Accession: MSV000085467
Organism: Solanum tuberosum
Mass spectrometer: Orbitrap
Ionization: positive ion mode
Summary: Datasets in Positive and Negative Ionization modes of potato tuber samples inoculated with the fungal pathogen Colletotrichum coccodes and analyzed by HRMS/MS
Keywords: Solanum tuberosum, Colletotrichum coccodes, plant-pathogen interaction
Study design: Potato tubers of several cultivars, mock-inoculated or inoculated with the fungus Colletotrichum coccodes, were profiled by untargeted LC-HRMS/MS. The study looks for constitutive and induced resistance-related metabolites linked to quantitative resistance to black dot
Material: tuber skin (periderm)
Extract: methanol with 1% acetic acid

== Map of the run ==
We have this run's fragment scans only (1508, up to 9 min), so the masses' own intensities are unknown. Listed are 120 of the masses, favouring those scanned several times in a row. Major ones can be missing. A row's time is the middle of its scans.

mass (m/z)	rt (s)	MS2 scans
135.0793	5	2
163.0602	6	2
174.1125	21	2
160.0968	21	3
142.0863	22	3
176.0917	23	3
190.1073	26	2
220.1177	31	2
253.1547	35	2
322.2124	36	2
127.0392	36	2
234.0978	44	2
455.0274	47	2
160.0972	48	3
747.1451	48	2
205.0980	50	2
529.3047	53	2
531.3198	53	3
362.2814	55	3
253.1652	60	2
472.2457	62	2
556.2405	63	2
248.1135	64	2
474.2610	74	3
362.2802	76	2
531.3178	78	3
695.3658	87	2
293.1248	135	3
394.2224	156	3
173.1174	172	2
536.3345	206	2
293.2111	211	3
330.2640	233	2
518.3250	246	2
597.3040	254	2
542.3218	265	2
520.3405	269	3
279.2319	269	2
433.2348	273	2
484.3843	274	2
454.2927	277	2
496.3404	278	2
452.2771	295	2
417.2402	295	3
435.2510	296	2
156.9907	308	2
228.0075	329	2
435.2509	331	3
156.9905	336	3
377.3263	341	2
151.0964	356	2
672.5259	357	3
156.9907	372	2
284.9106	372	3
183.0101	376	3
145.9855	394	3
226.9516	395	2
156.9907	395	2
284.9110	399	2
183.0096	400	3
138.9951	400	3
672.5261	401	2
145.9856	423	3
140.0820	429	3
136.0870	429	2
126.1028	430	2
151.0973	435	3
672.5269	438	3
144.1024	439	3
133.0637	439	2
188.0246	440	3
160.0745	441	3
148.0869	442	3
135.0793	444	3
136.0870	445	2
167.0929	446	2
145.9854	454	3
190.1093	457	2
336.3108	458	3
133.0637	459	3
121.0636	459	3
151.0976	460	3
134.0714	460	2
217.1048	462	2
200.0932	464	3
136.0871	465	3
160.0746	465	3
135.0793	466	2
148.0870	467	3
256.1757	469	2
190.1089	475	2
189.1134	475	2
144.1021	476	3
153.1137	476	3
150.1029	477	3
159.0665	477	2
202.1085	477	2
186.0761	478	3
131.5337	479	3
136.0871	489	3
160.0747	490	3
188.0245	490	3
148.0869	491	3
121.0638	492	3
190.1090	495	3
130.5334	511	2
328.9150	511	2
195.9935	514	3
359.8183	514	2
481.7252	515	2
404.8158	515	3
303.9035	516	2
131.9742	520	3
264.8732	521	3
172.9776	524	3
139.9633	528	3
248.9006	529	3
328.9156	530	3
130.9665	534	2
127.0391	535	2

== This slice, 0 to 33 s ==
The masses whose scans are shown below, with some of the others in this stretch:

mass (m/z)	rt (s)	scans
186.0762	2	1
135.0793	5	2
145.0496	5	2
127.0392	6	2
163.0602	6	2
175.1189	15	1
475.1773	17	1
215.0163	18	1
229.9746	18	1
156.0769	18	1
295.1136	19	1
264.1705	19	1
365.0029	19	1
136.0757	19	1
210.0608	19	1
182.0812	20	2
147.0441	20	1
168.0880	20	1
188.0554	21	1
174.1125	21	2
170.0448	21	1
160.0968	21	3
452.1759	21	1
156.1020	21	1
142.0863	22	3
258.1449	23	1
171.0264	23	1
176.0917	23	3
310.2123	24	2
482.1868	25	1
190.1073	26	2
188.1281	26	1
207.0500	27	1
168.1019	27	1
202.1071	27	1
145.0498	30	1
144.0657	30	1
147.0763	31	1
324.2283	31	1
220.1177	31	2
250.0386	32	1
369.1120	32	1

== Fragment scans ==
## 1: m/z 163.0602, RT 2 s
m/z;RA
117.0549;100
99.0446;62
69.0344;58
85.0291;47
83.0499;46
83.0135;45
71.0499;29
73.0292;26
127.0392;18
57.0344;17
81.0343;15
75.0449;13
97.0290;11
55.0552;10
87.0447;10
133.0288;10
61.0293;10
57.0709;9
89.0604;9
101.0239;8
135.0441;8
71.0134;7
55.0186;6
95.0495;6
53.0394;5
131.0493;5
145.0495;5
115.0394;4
Ion formula C6H11O5+; adduct and structure open. Estimated probability 1.00.
Peak assignments:
- 145.0495 = C6H9O4+
- 127.0392 = C6H7O3+
- 117.0549 = C5H9O3+
- 115.0394 = C5H7O3+
- 101.0239 = C4H5O3+
- 99.0446 = C5H7O2+
- 97.0290 = C5H5O2+
- 89.0604 = C4H9O2+
- 87.0447 = C4H7O2+
- 85.0291 = C4H5O2+
- 83.0499 = C5H7O+
- 83.0135 = C4H3O2+
- 81.0343 = C5H5O+
- 75.0449 = C3H7O2+
- 73.0292 = C3H5O2+
- 71.0499 = C4H7O+
- 71.0134 = C3H3O2+
- 69.0344 = C4H5O+
- 61.0293 = C2H5O2+
- 57.0709 = C4H9+
- 57.0344 = C3H5O+
- 55.0552 = C4H7+
- 55.0186 = C3H3O+
- 53.0394 = C4H5+

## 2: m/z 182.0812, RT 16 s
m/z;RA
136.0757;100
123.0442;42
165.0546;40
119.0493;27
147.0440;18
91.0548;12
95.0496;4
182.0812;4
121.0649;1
Ion formula C9H12NO3+; adduct and structure open. Estimated probability 1.00.
Peak assignments:
- 182.0812 = precursor
- 165.0546 = C9H9O3+
- 147.0440 = C9H7O2+
- 136.0757 = C8H10NO+
- 123.0442 = C7H7O2+
- 119.0493 = C8H7O+
- 95.0496 = C6H7O+
- 91.0548 = C7H7+

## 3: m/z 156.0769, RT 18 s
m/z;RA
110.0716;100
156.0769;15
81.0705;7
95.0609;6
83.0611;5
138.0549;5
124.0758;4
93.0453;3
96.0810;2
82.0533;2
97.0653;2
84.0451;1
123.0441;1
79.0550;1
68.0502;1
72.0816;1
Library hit: histidine; C6H9N3O2; [M+H]+; NC(Cc1cnc[nH]1)C(=O)O. Class: Organic acids and derivatives / Carboxylic acids and derivatives.
Peak assignments:
- 156.0769 = precursor
- 110.0716 = C5H8N3+ histidine immonium
- 95.0609 = C5H7N2+
- 93.0453 = C5H5N2+
- 83.0611 = C4H7N2+

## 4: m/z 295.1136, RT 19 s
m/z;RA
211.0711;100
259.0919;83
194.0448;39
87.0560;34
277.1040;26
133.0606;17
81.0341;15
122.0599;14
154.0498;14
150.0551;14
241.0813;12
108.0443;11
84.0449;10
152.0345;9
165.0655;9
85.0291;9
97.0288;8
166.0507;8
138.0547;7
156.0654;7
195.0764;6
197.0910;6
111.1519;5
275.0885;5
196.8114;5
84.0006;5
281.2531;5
Ion C10H19N2O8+, likely [M+H]+ of C10H18N2O8; structure open. Estimated probability 0.97. Class: Carboxylic acids and derivatives.
Candidates for C10H18N2O8 [M+H]+, with the chance of each:
- Fructose-asparagine, NC(=O)CC(NCC(=O)C(O)C(O)C(O)CO)C(=O)O 31%
- NC(=O)CC(NCC1(O)OCC(O)C(O)C1O)C(=O)O 4%
- NC(=O)CC(NC(C=O)C(O)C(O)C(O)CO)C(=O)O (in silico) 4%
- something else 61%
Peak assignments:
- 277.1040 = C10H17N2O7+
- 259.0919 = C10H15N2O6+
- 211.0711 = C9H11N2O4+
- 195.0764 = C9H11N2O3+
- 194.0448 = C9H8NO4+
- 166.0507 = C8H8NO3+
- 165.0655 = C8H9N2O2+
- 156.0654 = C7H10NO3+
- 154.0498 = C7H8NO3+
- 152.0345 = C7H6NO3+
- 150.0551 = C8H8NO2+
- 138.0547 = C7H8NO2+
- 133.0606 = C4H9N2O3+
- 122.0599 = C7H8NO+
- 108.0443 = C6H6NO+
- 97.0288 = C5H5O2+
- 87.0560 = C3H7N2O+
- 85.0291 = C4H5O2+
- 84.0449 = C4H6NO+
- 81.0341 = C5H5O+

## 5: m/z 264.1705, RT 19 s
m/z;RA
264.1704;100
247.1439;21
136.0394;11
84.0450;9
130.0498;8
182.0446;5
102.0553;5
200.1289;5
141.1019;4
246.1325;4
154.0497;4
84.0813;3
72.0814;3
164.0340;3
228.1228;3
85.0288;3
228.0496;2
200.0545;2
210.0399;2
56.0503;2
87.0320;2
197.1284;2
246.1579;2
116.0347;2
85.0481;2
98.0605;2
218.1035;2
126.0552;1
Ion formula C14H22N3O2+; adduct and structure open. Estimated probability 0.94.
Peak assignments:
- 264.1704 = precursor
- 247.1439 = C14H19N2O2+
- 197.1284 = C10H17N2O2+
- 141.1019 = C7H13N2O+
- 136.0394 = C7H6NO2+
- 126.0552 = C6H8NO2+
- 102.0553 = C4H8NO2+
- 98.0605 = C5H8NO+
- 85.0288 = C4H5O2+
- 84.0813 = C5H10N+
- 84.0450 = C4H6NO+
- 72.0814 = C4H10N+
- 56.0503 = C3H6N+

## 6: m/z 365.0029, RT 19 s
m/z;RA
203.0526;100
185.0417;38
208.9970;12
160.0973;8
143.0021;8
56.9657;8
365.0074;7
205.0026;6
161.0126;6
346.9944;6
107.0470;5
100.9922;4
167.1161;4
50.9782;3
Probably not a sample metabolite as such: calcium adduct ion, CaC17H11NO4S+. Estimated probability 0.52.

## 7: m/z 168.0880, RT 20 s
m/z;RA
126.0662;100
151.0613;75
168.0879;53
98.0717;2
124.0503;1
Ion C6H10N5O+, likely [M+H]+ of C6H9N5O; structure open. Estimated probability 0.99. Class: Diazines.
Peak assignments:
- 168.0879 = precursor
- 151.0613 = C6H7N4O+
- 126.0662 = C5H8N3O+

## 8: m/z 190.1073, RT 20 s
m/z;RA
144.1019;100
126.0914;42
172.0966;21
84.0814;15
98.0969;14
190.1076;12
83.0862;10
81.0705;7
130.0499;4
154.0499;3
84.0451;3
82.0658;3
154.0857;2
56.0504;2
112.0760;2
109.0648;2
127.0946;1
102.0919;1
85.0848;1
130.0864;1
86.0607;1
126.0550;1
Ion formula C8H16NO4+; adduct and structure open. Estimated probability 1.00. Class: Carboxylic acids and derivatives.
Peak assignments:
- 190.1076 = precursor
- 172.0966 = C8H14NO3+
- 144.1019 = C7H14NO2+
- 126.0914 = C7H12NO+
- 98.0969 = C6H12N+
- 84.0814 = C5H10N+
- 83.0862 = C6H11+
- 81.0705 = C6H9+

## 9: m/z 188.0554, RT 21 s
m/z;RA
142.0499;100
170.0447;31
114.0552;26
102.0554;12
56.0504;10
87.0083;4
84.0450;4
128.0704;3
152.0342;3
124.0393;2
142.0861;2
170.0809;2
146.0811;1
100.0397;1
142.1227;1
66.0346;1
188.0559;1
Ion formula C7H10NO5+; adduct and structure open. Estimated probability 0.99. Class: Carboxylic acids and derivatives.
Candidates for C7H9NO5 [M+H]+, with the chance of each:
- Macpca, O=C(O)CC(=O)NC1(C(=O)O)CC1 22%
- something else 78%
Peak assignments:
- 188.0559 = precursor
- 170.0447 = C7H8NO4+
- 142.0499 = C6H8NO3+
- 114.0552 = C5H8NO2+
- 102.0554 = C4H8NO2+
- 87.0083 = C3H3O3+
- 56.0504 = C3H6N+

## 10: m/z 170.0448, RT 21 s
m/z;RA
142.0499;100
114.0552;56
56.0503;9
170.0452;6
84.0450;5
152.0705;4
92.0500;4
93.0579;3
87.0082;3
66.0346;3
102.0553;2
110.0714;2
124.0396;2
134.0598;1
Ion formula C7H8NO4+; adduct and structure open. Estimated probability 1.00.
Peak assignments:
- 170.0452 = precursor
- 142.0499 = C6H8NO3+
- 114.0552 = C5H8NO2+
- 84.0450 = C4H6NO+
- 56.0503 = C3H6N+

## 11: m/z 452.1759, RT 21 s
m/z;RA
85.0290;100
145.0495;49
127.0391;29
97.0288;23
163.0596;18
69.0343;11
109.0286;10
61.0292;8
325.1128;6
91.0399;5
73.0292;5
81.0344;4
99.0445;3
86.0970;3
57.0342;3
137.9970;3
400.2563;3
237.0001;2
Ion C18H30NO12+, likely [M+NH4]+ of C18H26O12; structure open. Estimated probability 0.99. Class: Organooxygen compounds.
Candidates for C18H26O12 [M+NH4]+, with the chance of each:
- OCC1OC(OCC2OC(Oc3ccc(O)cc3)C(O)C(O)C2O)C(O)C(O)C1O 7%
- OCC1OC(OC2C(Oc3ccc(O)cc3)OC(CO)C(O)C2O)C(O)C(O)C1O 5%
- something else 88%
Peak assignments:
- 325.1128 = C12H21O10+
- 145.0495 = C6H9O4+
- 127.0391 = C6H7O3+
- 109.0286 = C6H5O2+
- 97.0288 = C5H5O2+
- 91.0399 = C3H7O3+
- 85.0290 = C4H5O2+
- 73.0292 = C3H5O2+
- 69.0343 = C4H5O+
- 61.0292 = C2H5O2+

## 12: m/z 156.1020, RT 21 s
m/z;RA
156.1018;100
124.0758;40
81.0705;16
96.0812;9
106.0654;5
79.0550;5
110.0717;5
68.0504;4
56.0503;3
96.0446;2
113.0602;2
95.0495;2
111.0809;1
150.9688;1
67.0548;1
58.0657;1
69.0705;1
Ion formula C8H14NO2+; adduct and structure open. Estimated probability 0.99.
Candidates for C8H13NO2 [M+H]+, with the chance of each:
- methyl 7-azabicyclo[2.2.1]heptane-2-carboxylate, COC(=O)C1CC2CCC1N2 6%
- Pyrrolam B, COC12CCCN1C(=O)CC2 4%
- methyl 2,3,4,7-tetrahydro-1H-azepine-5-carboxylate, COC(=O)C1=CCNCCC1 3%
- something else 87%
Peak assignments:
- 156.1018 = precursor
- 124.0758 = C7H10NO+
- 113.0602 = C6H9O2+
- 106.0654 = C7H8N+
- 96.0812 = C6H10N+
- 96.0446 = C5H6NO+
- 81.0705 = C6H9+
- 79.0550 = C6H7+
- 68.0504 = C4H6N+
- 56.0503 = C3H6N+

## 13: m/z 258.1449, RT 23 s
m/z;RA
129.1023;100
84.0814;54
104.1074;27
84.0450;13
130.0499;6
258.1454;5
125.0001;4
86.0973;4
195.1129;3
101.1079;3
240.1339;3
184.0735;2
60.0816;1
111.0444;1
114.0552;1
Ion C11H20N3O4+, likely [M+H]+ of C11H19N3O4; structure open. Estimated probability 0.86. Class: Carboxylic acids and derivatives.
Candidates, with the chance of each:
- NC(CCC(=O)NC1CCCCNC1=O)C(=O)O as [M+H]+ (in silico) 15%
- gamma-Glutamyllysine, NCCCCC(NC(=O)CCC(N)C(=O)O)C(=O)O as [M+H-H2O]+ 4%
- 4-amino-5-oxo-5-[(2-oxoazepan-3-yl)amino]pentanoic acid, NC(CCC(=O)O)C(=O)NC1CCCCNC1=O as [M+H]+ 3%
- something else 78%
Peak assignments:
- 258.1454 = precursor
- 130.0499 = C5H8NO3+
- 129.1023 = C6H13N2O+
- 104.1074 = C5H14NO+
- 84.0814 = C5H10N+
- 84.0450 = C4H6NO+

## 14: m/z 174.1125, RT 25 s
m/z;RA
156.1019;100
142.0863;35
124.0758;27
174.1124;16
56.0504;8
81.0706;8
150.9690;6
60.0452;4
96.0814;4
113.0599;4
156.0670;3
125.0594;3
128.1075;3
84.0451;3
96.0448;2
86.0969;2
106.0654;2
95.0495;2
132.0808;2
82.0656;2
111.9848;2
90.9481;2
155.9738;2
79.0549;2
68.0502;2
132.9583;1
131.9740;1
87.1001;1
Ion C8H16NO3+, likely [M+H]+ of C8H15NO3; structure open. Estimated probability 0.81.
Peak assignments:
- 174.1124 = precursor
- 156.1019 = C8H14NO2+
- 142.0863 = C7H12NO2+
- 124.0758 = C7H10NO+
- 96.0814 = C6H10N+
- 81.0706 = C6H9+
- 60.0452 = C2H6NO+
- 56.0504 = C3H6N+

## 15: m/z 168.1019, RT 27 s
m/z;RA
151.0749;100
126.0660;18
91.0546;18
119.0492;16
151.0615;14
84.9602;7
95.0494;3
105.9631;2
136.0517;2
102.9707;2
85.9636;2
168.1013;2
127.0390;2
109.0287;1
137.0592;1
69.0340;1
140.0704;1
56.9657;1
Ion formula C9H14NO2+; adduct and structure open. A better scan would help confirm this.

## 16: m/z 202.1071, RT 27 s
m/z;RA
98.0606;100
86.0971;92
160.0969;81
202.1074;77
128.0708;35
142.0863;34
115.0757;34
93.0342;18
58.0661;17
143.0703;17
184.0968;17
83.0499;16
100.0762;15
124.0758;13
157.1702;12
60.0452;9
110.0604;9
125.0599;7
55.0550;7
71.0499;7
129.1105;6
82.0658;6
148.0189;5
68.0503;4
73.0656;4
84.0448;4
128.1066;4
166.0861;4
Ion formula C9H16NO4+; adduct and structure open. Estimated probability 0.97.
Peak assignments:
- 202.1074 = precursor
- 184.0968 = C9H14NO3+
- 160.0969 = C7H14NO3+
- 143.0703 = C7H11O3+
- 142.0863 = C7H12NO2+
- 128.0708 = C6H10NO2+
- 125.0599 = C7H9O2+
- 124.0758 = C7H10NO+
- 115.0757 = C6H11O2+
- 110.0604 = C6H8NO+
- 100.0762 = C5H10NO+
- 98.0606 = C5H8NO+
- 93.0342 = C6H5O+
- 86.0971 = C5H12N+
- 84.0448 = C4H6NO+
- 83.0499 = C5H7O+
- 82.0658 = C5H8N+
- 73.0656 = C4H9O+
- 71.0499 = C4H7O+
- 68.0503 = C4H6N+
- 60.0452 = C2H6NO+
- 58.0661 = C3H8N+
- 55.0550 = C4H7+

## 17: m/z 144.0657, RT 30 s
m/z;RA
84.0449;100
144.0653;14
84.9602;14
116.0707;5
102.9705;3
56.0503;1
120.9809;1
Ion formula C6H10NO3+; adduct and structure open. Estimated probability 1.00.
Candidates, with the chance of each:
- Methyl L-pyroglutamate, COC(=O)C1CCC(O)=N1 as [M+H]+ 37%
- Glutamic acid gamma methyl ester, COC(=O)CCC(N)C(=O)O as [M+H-H2O]+ 5%
- methyl glutamate, COC(=O)C(N)CCC(=O)O as [M+H-H2O]+ 4%
- something else 54%
Peak assignments:
- 144.0653 = precursor
- 116.0707 = C5H10NO2+
- 84.0449 = C4H6NO+

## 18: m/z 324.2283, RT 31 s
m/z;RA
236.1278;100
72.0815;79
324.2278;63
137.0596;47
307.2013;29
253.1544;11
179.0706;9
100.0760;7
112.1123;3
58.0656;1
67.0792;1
Ion C17H30N3O3+, likely [M+H]+ of C17H29N3O3; structure open. Estimated probability 0.99. Class: Phenols.
Candidates for C17H29N3O3 [M+H]+, with the chance of each:
- COc1cc(CCC(=O)NCCCNCCCCN)ccc1O (in silico) 19%
- COc1cc(CCC(=O)NCCCCNCCCN)ccc1O (in silico) 3%
- something else 78%
Peak assignments:
- 324.2278 = precursor
- 307.2013 = C17H27N2O3+
- 253.1544 = C13H21N2O3+
- 236.1278 = C13H18NO3+
- 179.0706 = C10H11O3+
- 137.0596 = C8H9O2+
- 100.0760 = C5H10NO+
- 72.0815 = C4H10N+

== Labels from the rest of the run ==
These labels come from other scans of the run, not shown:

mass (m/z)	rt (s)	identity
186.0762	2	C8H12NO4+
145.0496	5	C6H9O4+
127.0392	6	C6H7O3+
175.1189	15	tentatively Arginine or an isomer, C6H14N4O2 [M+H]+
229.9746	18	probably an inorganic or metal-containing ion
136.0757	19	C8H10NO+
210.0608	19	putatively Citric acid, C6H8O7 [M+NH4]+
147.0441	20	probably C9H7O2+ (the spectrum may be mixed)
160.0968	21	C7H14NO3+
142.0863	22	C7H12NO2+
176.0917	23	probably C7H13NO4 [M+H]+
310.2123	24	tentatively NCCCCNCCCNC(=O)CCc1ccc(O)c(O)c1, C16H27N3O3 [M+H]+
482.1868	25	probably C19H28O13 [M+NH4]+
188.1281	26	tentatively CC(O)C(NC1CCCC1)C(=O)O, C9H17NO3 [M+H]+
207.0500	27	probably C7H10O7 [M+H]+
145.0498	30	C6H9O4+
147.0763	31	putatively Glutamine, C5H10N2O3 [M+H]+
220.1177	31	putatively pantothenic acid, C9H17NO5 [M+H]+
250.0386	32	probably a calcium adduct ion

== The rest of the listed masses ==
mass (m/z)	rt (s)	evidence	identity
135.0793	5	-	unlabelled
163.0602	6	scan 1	C6H11O5+
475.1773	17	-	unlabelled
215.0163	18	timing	probably [M+Na]+ of the molecule that gives 210.0608 (putatively Citric acid)
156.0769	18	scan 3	putatively histidine, C6H9N3O2 [M+H]+
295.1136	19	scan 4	probably C10H18N2O8 [M+H]+
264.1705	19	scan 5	C14H22N3O2+
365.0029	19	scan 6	probably a calcium adduct ion
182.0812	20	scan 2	C9H12NO3+
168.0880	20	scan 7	probably C6H9N5O [M+H]+
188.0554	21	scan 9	C7H10NO5+
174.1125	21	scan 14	probably C8H15NO3 [M+H]+
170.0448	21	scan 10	C7H8NO4+
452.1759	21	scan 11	probably C18H26O12 [M+NH4]+
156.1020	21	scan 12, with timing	probably [M+H-H2O]+ of the molecule that gives 174.1125 (C8H15NO3)
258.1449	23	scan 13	probably C11H19N3O4 [M+H]+
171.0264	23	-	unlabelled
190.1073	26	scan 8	C8H16NO4+
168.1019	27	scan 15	probably C9H14NO2+
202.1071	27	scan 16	C9H16NO4+
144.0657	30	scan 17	C6H10NO3+
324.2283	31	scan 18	probably C17H29N3O3 [M+H]+
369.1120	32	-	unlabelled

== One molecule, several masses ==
- At 19 s, 2 masses probably come from one molecule, putatively Citric acid (C6H8O7): 210.0608 [M+NH4]+ and 215.0163 [M+Na]+.
- At 21 s, 2 masses probably come from one molecule, C8H15NO3: 174.1125 [M+H]+ and 156.1020 [M+H-H2O]+.